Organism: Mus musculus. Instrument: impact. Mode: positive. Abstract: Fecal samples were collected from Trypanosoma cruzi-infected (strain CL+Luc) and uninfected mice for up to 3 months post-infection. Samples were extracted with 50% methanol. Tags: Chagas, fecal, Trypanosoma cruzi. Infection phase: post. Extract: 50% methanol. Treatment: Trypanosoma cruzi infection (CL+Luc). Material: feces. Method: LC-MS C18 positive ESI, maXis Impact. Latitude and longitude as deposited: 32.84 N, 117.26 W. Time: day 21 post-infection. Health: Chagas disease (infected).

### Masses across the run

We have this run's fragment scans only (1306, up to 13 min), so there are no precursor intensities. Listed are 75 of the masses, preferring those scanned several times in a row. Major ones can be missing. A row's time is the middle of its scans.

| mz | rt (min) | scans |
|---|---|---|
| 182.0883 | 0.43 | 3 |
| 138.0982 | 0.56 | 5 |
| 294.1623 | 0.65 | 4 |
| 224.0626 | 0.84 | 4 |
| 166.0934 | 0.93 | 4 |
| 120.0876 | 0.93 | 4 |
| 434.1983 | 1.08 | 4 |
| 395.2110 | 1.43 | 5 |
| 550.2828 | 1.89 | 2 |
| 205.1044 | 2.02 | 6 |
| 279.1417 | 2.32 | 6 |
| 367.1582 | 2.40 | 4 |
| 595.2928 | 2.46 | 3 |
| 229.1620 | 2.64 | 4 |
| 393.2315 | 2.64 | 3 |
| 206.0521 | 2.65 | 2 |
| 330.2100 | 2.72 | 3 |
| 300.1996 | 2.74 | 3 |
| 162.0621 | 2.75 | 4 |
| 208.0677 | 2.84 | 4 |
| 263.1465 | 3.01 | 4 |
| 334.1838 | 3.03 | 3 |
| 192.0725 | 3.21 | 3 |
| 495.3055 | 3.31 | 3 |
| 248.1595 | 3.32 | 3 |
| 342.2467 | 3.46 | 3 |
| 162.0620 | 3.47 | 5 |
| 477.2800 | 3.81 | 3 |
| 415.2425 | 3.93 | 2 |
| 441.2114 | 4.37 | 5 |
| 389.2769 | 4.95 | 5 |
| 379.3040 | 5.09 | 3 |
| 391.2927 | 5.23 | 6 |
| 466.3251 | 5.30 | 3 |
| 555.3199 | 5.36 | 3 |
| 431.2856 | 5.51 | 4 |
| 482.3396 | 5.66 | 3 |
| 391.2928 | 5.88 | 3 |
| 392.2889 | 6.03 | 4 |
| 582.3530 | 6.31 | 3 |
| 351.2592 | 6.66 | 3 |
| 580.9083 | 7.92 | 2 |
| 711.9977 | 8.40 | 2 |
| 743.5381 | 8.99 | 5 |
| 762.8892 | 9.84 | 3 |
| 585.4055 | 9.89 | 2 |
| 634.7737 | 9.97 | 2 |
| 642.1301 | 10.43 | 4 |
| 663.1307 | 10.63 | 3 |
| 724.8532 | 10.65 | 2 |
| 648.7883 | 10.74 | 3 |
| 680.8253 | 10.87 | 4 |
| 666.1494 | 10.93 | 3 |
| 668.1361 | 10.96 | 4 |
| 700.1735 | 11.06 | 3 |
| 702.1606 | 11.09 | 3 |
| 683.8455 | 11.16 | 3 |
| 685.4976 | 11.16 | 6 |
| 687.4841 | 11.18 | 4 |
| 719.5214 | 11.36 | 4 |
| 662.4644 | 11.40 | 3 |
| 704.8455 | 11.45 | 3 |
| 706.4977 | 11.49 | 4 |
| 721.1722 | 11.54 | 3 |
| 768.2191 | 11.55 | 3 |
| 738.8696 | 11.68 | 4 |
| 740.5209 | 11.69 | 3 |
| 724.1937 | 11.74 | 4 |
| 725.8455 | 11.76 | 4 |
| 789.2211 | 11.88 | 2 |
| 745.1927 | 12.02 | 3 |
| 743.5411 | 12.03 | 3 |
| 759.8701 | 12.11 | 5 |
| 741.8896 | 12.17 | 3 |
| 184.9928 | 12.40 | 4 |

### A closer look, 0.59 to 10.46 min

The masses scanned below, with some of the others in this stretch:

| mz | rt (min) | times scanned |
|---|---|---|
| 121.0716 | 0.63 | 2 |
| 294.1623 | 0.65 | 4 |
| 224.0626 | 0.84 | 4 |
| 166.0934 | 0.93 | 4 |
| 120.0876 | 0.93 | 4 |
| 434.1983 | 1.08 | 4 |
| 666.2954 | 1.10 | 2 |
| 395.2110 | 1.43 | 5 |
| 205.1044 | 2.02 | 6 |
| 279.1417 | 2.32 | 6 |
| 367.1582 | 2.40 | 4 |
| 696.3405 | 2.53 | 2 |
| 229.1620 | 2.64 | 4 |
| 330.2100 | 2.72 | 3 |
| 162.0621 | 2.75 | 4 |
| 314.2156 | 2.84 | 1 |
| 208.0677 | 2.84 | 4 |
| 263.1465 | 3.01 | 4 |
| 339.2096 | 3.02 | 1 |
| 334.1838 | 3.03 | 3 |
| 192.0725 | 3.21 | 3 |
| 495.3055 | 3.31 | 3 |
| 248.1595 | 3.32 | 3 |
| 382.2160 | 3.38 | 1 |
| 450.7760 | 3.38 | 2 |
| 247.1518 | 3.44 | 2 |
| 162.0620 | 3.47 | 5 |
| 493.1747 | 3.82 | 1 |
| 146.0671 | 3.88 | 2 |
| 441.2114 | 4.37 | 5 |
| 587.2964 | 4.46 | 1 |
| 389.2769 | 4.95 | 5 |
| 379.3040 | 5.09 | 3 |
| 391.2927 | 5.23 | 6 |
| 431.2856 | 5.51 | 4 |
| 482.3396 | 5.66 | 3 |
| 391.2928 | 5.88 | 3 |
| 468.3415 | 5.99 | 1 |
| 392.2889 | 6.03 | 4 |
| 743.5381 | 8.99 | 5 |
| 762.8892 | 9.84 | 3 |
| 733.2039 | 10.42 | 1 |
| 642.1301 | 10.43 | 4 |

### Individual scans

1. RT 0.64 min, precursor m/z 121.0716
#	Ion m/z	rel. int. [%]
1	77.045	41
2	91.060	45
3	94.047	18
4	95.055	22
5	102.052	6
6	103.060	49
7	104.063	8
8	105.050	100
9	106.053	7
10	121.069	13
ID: Tentative composition C5H13OS+. Much of the strong signal is not assigned to this ion.

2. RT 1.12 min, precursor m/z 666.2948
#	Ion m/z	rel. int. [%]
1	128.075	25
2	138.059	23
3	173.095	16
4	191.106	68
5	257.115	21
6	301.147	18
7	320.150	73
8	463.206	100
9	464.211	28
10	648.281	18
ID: Best formula C30H38F3N7O7 as [M+H]+; not identified further.
Assigned peaks:
648.281: C30H37F3N7O6+ (H2O lost)

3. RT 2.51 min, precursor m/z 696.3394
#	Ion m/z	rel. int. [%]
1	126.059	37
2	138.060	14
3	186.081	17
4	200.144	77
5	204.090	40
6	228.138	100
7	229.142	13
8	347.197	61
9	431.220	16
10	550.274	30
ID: Ion C28H50N5O15+, likely [M+H]+ of C28H49N5O15; structure open. Confidence 0.79.
Possible structures for C28H49N5O15 [M+H]+ (probability):
0.12 CC(=O)NC1C(NC(=O)CC(N)C(=O)NC(CC(C)C)C(=O)NC(C(=O)O)C(C)OC2OC(C)C(O)C(O)C2O)OC(CO)C(O)C1O (in silico)
0.88 not listed
Assigned peaks:
200.144: C14H18N+
204.090: C9H10N5O+
431.220: C18H31N4O8+

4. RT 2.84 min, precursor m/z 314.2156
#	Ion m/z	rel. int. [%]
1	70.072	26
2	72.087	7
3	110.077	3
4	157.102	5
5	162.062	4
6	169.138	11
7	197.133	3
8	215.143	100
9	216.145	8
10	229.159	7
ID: Formula candidates: C20H28NO2+ 0.19.

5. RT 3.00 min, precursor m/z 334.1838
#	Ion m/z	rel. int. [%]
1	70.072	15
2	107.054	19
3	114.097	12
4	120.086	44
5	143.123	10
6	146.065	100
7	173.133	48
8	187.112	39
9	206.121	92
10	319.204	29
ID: Formula candidates: C19H28NO2S+ 0.27.

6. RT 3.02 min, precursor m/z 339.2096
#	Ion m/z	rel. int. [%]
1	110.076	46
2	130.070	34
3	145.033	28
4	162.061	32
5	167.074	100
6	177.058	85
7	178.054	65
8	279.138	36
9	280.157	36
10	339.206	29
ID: Tentative composition C21H27N2O2+. Confidence 0.66.
Possible structures for C21H26N2O2 [M+H]+ (probability):
0.35 Vincadifformine, CCC12CCCN3CCC4(C(=C(C(=O)OC)C1)Nc1ccccc14)C32
0.65 not listed
Assigned peaks:
279.138: C19H19O2+ (C2H8N2 lost)
339.206: C21H27N2O2+ (precursor)

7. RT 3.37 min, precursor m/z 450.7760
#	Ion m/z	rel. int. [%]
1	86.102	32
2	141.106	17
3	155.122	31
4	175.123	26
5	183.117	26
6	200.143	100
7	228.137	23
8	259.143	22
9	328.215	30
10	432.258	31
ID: Not annotated.

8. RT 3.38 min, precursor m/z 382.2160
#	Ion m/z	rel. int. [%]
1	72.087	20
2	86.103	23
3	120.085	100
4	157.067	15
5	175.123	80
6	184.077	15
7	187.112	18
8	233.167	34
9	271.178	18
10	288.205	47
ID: Unassigned.

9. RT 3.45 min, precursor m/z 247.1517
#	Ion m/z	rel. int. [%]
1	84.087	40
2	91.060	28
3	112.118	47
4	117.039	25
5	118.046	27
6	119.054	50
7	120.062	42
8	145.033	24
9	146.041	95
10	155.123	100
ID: Tentative composition C19H19+. Possibly formed in the source. Much of the strong signal is not assigned to this ion.

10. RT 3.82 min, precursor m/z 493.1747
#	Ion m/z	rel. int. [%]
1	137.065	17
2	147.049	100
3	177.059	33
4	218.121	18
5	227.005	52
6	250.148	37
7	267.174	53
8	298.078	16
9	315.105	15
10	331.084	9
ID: Tentative composition C24H29O11+.

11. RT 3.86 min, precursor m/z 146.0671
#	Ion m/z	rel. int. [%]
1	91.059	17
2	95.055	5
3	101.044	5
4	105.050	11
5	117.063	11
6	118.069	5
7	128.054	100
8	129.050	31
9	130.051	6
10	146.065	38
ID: Ion C6H12NOS+, likely [M+H]+ of C6H11NOS; structure open. Confidence 0.88.
Assigned peaks:
91.059: C4H11S+ (C2HNO lost)
101.044: C5H9S+ (CH3NO lost)
118.069: C5H12NS+ (CO lost)
128.054: C6H10NS+ (H2O lost)
146.065: C6H12NOS+ (precursor)

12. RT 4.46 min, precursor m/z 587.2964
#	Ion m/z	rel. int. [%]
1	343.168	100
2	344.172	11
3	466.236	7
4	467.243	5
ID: Ion C33H39N4O6+, likely [M+H]+ of C33H38N4O6; structure open. Confidence 0.98.
Possible structures for C33H38N4O6 [M+H]+ (probability):
0.13 C=CC1=C(C)C(Cc2[nH]c(C=C3N=C(CC4NC(=O)C(C)=C4C=C)C(C)=C3CCC(=O)O)c(CCC(=O)O)c2C)NC1=O (in silico)
0.87 not listed
Assigned peaks:
466.236: C26H32N3O5+ (C7H7NO lost)

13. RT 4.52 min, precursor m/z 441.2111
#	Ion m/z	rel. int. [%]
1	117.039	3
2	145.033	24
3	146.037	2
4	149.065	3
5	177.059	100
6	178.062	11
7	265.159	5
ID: Formula candidates: C26H33O4S+ 0.44.

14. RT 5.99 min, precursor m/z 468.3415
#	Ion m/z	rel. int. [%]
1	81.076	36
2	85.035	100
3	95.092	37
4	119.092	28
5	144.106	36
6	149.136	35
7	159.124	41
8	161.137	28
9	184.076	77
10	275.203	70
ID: Small ions: 159.124 C6H15N4O+.

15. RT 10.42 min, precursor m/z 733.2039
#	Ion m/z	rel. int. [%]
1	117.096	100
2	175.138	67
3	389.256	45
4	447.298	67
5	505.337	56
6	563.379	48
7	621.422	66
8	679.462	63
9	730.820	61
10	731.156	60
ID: No confident match or formula.

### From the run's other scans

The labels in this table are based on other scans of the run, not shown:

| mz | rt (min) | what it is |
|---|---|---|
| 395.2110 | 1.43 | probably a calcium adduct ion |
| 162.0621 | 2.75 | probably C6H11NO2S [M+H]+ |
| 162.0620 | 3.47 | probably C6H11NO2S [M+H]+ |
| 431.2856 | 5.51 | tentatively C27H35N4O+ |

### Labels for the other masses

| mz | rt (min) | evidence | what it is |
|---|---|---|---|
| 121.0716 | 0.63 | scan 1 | tentatively C5H13OS+ (the spectrum may be mixed) |
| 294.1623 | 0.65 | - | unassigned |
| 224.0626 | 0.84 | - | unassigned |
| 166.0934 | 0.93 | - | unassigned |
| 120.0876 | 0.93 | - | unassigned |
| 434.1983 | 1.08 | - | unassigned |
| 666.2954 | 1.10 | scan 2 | probably C30H38F3N7O7 [M+H]+ |
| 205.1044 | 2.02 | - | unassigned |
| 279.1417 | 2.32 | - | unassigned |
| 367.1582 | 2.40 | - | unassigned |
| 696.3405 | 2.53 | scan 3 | probably C28H49N5O15 [M+H]+ |
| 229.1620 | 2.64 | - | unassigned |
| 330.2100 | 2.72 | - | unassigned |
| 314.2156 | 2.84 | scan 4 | unassigned |
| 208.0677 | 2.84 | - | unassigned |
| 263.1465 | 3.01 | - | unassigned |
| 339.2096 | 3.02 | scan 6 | tentatively C21H27N2O2+ |
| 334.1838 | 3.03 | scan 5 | unassigned |
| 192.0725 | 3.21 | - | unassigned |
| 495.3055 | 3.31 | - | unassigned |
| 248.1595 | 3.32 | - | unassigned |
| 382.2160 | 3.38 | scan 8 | unassigned |
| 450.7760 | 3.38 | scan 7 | unassigned |
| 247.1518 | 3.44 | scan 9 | tentatively C19H19+ (the spectrum may be mixed) |
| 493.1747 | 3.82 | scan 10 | tentatively C24H29O11+ |
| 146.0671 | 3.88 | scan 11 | probably C6H11NOS [M+H]+ |
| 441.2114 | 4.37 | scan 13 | unassigned |
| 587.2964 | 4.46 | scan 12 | probably C33H38N4O6 [M+H]+ |
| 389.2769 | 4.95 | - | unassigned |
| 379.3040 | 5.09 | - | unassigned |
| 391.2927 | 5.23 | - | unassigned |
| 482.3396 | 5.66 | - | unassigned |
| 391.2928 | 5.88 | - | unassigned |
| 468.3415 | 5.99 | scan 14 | unassigned |
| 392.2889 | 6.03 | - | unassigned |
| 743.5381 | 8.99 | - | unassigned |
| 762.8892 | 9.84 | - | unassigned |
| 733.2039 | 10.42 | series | probably a PEG-type polymer or detergent, in a series with steps of C2H4O |
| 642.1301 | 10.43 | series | probably a PEG-type polymer or detergent, in a series with steps of C2H4O |